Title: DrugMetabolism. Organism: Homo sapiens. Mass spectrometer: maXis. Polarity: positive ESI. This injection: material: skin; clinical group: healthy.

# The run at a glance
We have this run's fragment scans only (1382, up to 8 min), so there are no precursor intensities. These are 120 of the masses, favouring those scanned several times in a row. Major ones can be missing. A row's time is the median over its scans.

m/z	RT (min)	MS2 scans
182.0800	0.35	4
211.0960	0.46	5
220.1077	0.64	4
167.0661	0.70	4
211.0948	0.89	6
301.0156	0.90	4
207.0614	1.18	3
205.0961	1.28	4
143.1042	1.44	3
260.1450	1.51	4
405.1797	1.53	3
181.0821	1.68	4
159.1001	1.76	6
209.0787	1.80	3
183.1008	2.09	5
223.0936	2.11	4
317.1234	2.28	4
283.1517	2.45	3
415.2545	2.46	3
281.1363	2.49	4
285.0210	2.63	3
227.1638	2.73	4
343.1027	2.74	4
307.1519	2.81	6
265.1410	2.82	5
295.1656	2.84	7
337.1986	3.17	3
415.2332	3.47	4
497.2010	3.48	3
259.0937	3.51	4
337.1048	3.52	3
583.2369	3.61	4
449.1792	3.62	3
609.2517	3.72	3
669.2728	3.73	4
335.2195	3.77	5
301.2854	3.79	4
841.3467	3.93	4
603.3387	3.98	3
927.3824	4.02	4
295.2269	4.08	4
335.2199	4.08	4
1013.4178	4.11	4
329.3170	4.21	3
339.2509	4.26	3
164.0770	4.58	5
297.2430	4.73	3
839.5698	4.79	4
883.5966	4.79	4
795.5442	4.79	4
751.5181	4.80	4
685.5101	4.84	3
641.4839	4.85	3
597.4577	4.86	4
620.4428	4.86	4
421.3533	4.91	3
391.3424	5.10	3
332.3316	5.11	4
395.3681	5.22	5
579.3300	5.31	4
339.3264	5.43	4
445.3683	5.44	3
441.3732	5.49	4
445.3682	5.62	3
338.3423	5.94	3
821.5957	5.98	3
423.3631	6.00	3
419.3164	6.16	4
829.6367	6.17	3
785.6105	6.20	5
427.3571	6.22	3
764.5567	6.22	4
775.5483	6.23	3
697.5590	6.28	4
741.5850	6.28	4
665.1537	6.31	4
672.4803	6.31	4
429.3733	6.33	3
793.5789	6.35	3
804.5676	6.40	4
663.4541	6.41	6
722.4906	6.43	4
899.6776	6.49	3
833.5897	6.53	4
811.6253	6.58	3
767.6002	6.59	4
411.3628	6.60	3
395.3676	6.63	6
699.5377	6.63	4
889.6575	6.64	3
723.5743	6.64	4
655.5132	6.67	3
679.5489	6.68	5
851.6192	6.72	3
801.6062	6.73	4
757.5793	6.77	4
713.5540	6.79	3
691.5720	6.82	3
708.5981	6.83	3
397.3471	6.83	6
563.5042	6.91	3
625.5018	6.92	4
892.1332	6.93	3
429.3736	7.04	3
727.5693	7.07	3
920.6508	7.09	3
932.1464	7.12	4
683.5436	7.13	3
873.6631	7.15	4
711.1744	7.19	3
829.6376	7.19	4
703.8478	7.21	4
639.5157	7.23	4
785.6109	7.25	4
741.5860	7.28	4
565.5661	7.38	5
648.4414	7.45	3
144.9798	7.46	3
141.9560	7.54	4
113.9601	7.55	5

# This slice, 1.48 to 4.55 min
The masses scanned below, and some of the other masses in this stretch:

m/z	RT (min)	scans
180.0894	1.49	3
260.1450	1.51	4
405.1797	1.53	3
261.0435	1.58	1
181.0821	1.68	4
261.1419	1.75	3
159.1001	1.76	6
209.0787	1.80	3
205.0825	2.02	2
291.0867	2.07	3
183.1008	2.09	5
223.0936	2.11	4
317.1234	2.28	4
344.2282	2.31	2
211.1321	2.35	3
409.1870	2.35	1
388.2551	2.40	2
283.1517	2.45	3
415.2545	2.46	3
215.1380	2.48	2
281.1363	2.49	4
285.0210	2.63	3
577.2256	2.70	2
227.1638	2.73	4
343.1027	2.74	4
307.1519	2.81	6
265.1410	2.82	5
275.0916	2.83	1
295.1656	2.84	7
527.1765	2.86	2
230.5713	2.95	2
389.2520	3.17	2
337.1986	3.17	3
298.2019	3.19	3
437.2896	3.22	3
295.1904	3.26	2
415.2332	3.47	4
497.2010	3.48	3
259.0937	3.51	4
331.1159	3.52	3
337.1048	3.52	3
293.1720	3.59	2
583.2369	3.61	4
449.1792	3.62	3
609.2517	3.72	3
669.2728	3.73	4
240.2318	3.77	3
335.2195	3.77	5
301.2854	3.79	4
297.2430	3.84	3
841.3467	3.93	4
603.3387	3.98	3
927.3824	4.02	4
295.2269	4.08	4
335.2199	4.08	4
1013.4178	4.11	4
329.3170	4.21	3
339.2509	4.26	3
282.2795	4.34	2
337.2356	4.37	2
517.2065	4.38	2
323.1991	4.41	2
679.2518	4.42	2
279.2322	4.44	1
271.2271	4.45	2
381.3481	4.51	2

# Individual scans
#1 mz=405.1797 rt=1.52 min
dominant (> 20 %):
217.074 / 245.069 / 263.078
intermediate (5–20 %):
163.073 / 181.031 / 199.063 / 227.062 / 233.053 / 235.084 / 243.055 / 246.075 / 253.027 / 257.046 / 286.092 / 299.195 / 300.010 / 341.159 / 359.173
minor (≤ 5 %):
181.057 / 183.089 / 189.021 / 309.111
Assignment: Ion formula probably C24H25N2O4+. This scan alone may not settle the call.
Assigned peaks: 359.173 C23H23N2O2+ (loss of CH2O2); 309.111 C19H17O4+ (loss of C5H8N2); 263.078 C16H11N2O2+; 245.069 C16H9N2O+; 235.084 C15H11N2O+; 233.053 C11H9N2O4+; 217.074 C15H9N2+; 163.073 C10H11O2+

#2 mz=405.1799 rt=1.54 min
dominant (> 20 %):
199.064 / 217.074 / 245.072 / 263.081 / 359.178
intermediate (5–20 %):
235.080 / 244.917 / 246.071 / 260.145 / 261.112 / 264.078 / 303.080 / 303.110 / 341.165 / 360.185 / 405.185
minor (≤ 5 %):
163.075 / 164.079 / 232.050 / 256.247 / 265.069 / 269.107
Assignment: Ion formula probably C24H25N2O4+. This scan alone may not settle the call.
Assigned peaks: 341.165 C23H21N2O+ (loss of CH2O2 + H2O); 303.110 C19H15N2O2+; 269.107 C19H13N2+; 263.081 C16H11N2O2+; 261.112 C15H17O4+; 260.145 C19H18N+; 245.072 C16H9N2O+; 217.074 C15H9N2+; 163.075 C10H11O2+

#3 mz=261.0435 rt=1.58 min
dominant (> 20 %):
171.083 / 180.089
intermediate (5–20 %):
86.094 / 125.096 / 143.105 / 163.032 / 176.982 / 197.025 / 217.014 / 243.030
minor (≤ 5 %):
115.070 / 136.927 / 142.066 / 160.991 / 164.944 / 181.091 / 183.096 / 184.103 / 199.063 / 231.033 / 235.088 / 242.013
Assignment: Ranked ion formulas (unconfirmed): C9H14N2O3PS+, score 0.14.

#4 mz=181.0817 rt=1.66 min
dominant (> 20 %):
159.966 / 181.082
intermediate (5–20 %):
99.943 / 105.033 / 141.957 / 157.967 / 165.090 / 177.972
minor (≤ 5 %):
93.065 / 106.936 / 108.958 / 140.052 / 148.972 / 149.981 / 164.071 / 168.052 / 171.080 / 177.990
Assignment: Likely inorganic or metal-containing ion. This scan alone may not settle the call.

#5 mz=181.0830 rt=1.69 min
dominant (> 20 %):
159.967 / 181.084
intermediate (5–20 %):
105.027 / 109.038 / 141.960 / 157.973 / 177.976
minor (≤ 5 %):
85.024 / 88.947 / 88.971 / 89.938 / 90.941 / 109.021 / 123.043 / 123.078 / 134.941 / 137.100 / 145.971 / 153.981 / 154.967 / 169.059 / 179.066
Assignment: Likely inorganic or metal-containing ion. This scan alone may not settle the call.

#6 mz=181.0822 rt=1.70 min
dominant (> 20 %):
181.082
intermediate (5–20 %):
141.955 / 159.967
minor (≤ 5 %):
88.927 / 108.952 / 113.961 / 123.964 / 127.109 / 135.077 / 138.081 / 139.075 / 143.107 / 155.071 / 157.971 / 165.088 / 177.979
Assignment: Likely inorganic or metal-containing ion. This scan alone may not settle the call.

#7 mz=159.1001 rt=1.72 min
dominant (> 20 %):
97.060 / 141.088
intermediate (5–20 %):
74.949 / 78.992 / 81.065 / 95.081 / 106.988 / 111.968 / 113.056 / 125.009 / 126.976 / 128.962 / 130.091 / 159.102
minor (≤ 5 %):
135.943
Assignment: Ion formula probably C8H15O3+. This scan alone may not settle the call.

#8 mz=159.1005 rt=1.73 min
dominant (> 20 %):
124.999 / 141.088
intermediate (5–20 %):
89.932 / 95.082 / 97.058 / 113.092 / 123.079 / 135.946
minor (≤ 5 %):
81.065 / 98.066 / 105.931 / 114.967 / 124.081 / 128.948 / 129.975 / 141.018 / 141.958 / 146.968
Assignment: Ion formula C8H15O3+; adduct and structure open. This scan alone may not settle the call.

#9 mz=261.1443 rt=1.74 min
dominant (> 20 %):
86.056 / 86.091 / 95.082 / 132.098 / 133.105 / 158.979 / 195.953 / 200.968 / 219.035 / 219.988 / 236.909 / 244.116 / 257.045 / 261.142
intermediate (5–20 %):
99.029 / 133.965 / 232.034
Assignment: Ion formula probably C11H21N2O5+. This scan alone may not settle the call.

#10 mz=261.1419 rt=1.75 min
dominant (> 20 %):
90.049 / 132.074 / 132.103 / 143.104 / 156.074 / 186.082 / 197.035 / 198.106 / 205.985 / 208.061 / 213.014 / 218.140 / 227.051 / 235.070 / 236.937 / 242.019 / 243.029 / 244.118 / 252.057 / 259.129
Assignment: Ion formula probably C11H21N2O5+. This scan alone may not settle the call.

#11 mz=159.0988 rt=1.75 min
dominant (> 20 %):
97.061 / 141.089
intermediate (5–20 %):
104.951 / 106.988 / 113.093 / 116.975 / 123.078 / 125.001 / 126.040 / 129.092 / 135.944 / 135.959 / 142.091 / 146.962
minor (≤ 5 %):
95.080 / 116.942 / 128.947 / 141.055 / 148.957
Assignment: Ion formula probably C6H16NaO3+. This ion alone may not settle the call.
Assigned peaks: 141.089 C6H14NaO2+ (loss of H2O); 97.061 C4H10NaO+ (loss of C2H6O2)

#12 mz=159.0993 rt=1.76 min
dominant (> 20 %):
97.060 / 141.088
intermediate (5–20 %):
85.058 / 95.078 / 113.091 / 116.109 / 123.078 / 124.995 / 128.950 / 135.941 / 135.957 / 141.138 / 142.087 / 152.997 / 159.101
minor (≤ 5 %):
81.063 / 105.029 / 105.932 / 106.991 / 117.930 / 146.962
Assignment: Ion formula probably C6H16NaO3+. This ion alone may not settle the call.
Assigned peaks: 141.088 C6H14NaO2+ (loss of H2O)

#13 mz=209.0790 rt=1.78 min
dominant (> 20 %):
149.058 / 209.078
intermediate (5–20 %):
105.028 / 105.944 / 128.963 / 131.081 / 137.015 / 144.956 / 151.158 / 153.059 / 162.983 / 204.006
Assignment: Ion formula probably C11H13O4+. This scan alone may not settle the call.
Assigned peaks: 209.078 C11H13O4+ (precursor); 149.058 C9H9O2+ (loss of C2H4O2)
Ranked candidates for C11H12O4 [M+H]+: 3,3-dimethoxy-1-phenylpropane-1,2-dione, COC(OC)C(=O)C(=O)c1ccccc1: 0.08; hofmeisterin, CC(=O)OCC(=O)c1ccc(C)cc1O: 0.04; other: 0.88

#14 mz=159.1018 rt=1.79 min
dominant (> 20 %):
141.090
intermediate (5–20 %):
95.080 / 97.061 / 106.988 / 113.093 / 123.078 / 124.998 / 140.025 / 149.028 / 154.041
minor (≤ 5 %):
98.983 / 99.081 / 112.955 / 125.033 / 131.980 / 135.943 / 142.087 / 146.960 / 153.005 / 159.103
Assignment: Ion C8H15O3+, likely [M+H]+ of C8H14O3; structure open. This scan alone may not settle the call.
Assigned peaks: 159.103 C8H15O3+ (precursor); 141.090 C8H13O2+ (loss of H2O)

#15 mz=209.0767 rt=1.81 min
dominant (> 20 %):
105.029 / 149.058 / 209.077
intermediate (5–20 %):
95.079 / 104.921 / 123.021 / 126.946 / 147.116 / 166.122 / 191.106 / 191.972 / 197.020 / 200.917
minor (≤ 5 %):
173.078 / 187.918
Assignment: Ion formula probably C9H14NaO4+. This scan alone may not settle the call.
Assigned peaks: 209.077 C9H14NaO4+ (precursor); 149.058 C7H10NaO2+ (loss of C2H4O2); 105.029 C5H6NaO+

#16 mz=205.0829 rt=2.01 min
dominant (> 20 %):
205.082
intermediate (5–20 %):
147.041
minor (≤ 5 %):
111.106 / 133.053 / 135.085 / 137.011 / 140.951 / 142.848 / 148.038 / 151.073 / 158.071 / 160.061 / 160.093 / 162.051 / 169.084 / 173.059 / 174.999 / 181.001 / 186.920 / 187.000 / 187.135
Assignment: Ion formula probably C10H14NaO3+. This scan alone may not settle the call.

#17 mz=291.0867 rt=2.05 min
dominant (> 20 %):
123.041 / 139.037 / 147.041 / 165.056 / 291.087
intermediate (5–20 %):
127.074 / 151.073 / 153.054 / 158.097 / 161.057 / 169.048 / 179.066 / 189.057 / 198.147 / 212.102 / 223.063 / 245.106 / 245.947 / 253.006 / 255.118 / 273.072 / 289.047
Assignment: Tentatively epicatechin, Oc1cc(O)c2c(c1)OC(c1ccc(O)c(O)c1)C(O)C2 or a related isomer (C15H14O6, [M+H]+). This scan alone may not settle the call.
Assigned peaks: 291.087 C15H15O6+ (precursor); 273.072 C15H13O5+ (loss of H2O); 169.048 C8H9O4+; 165.056 C9H9O3+; 153.054 C8H9O3+; 139.037 C7H7O3+; 127.074 C7H11O2+
Ranked candidates for C15H14O6 [M+H]+: epicatechin, Oc1cc(O)c2c(c1)OC(c1ccc(O)c(O)c1)C(O)C2: 0.25; 3`,4,4`,5,7-Pentahydroxyflavan, Oc1cc(O)c2c(c1)OC(c1ccc(O)c(O)c1)CC2O: 0.04; other: 0.71

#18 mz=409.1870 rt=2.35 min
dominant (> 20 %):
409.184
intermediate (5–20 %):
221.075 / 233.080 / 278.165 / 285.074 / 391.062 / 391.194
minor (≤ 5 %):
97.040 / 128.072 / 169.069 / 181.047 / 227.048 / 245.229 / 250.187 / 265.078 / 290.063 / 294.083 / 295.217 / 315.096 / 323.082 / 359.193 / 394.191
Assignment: Fragments with one fitting formula: 128.072 C6H10NO2+, 97.040 C4H5N2O+.

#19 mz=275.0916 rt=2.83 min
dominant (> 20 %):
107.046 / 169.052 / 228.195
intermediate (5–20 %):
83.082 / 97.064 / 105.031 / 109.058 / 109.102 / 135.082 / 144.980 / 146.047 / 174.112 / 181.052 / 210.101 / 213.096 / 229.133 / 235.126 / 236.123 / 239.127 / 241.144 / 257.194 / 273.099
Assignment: Losses from the precursor: C5H7NO3 to 146.047. Fragments with one fitting formula: 109.102 C8H13+.

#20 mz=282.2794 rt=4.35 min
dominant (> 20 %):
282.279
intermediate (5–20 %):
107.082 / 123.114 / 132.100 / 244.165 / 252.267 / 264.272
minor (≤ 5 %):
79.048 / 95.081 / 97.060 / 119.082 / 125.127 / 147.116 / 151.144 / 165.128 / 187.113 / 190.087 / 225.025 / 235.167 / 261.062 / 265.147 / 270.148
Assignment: Ion formula probably C18H36NO+.

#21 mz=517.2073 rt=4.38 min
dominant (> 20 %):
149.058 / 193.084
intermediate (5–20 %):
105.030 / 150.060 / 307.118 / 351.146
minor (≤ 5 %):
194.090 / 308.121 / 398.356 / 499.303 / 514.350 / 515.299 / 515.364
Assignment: Ion formula probably C27H33O10+. Likely class: Benzene and substituted derivatives.
Assigned peaks: 351.146 C18H23O7+; 307.118 C16H19O6+; 193.084 C11H13O3+; 149.058 C9H9O2+
Ranked candidates for C27H32O10 [M+H]+: O=C(CCCC(=O)OCCOCCOC(=O)c1ccccc1)OCCOCCOC(=O)c1ccccc1 (in silico): 0.15; CC(C)(C(=O)OCCOCCOC(=O)c1ccccc1)C(=O)OCCOCCOC(=O)c1ccccc1 (in silico): 0.03; other: 0.82

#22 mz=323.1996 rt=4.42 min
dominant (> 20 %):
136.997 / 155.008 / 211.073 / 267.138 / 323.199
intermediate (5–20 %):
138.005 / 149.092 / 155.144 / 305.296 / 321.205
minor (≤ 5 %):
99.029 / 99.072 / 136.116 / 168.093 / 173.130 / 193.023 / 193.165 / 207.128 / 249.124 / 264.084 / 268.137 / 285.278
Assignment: Ion formula probably C15H32O5P+. This scan alone may not settle the call.

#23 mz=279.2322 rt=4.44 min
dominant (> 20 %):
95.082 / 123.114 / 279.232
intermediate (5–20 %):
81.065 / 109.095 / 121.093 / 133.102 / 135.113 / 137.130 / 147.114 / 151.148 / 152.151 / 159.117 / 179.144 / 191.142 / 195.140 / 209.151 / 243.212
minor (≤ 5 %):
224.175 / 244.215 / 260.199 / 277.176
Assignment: Ion formula C18H31O2+; adduct and structure open.

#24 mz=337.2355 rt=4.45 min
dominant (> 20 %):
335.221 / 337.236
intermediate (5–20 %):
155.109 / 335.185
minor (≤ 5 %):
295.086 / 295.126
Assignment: Ion formula probably C18H34NaO4+. This scan alone may not settle the call.

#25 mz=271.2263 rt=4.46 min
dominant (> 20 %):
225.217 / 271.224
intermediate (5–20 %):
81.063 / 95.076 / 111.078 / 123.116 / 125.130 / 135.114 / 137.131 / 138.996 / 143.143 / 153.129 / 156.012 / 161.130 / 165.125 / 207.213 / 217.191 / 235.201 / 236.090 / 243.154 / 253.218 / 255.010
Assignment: Ion formula probably C16H31O3+.

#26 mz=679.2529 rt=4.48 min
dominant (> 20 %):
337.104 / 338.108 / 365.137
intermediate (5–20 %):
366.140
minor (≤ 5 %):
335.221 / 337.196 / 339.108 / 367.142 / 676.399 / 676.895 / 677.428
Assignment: Ion formula probably C38H40NaO10+. This ion alone may not settle the call.

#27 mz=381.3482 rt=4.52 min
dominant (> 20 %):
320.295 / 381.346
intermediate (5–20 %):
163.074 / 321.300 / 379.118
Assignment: Tentatively CCCCCC=CCC=CCCCCCCCC(=O)NCCC[N+](C)(C)[O-] or a related isomer (C23H44N2O2, [M+H]+).
Assigned peaks: 381.346 C23H45N2O2+ (precursor); 320.295 C21H38NO+ (loss of C2H7NO); 163.074 C10H11O2+

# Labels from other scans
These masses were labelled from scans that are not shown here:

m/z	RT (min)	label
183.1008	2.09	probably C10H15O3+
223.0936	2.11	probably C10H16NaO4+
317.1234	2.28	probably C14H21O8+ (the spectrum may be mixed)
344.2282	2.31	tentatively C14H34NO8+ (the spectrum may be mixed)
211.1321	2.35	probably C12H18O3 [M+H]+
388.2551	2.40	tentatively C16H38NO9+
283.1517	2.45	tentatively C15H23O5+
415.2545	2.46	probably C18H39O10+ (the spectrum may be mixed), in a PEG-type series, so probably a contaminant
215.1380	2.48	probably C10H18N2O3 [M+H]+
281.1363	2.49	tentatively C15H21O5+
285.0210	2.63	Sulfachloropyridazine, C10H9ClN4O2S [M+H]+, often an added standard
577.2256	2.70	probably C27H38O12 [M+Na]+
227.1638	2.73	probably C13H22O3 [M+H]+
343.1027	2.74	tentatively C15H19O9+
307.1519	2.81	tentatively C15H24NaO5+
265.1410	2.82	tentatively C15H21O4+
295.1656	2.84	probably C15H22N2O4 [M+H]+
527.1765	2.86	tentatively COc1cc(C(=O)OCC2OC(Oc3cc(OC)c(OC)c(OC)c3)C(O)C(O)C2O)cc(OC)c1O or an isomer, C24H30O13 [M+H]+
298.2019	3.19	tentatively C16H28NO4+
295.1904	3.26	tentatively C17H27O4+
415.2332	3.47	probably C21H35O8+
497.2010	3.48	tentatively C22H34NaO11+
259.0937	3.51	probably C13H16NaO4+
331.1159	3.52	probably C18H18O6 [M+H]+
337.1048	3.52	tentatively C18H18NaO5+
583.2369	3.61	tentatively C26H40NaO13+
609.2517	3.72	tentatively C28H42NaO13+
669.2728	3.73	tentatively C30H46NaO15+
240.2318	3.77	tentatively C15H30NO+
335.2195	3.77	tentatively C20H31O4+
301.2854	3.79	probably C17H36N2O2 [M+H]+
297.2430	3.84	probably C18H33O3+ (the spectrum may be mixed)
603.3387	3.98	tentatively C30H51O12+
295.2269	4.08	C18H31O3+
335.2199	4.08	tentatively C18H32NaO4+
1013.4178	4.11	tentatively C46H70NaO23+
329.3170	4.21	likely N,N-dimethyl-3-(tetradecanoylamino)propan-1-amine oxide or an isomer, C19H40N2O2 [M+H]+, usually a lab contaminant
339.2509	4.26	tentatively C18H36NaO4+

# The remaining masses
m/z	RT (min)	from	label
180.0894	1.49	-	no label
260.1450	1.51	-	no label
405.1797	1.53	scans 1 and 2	tentatively C24H25N2O4+
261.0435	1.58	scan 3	no label
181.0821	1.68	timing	probably [M+Na]+ of the molecule that gives 159.1001 (C8H14O3)
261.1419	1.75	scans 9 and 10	tentatively C11H21N2O5+
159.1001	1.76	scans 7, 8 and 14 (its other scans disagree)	probably C8H14O3 [M+H]+
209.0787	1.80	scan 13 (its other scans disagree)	tentatively C11H13O4+
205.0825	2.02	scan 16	tentatively C10H14NaO3+
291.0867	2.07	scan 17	tentatively epicatechin or an isomer, C15H14O6 [M+H]+
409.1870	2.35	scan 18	no label
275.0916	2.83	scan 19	no label
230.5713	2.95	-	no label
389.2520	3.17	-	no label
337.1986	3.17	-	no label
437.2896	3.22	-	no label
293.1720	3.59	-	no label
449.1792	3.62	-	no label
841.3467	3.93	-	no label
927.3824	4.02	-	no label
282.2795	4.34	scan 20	tentatively C18H36NO+
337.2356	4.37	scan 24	tentatively C18H34NaO4+
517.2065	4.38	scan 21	tentatively C27H33O10+
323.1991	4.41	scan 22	tentatively C15H32O5P+
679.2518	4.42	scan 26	tentatively C38H40NaO10+
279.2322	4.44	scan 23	probably C18H31O2+
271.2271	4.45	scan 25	tentatively C16H31O3+
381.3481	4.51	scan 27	tentatively CCCCCC=CCC=CCCCCCCCC(=O)NCCC[N+](C)(C)[O-] or an isomer, C23H44N2O2 [M+H]+, usually a lab contaminant

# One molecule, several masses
- At 1.76 min, 2 masses probably come from one molecule, C8H14O3: 159.1001 [M+H]+ and 181.0821 [M+Na]+.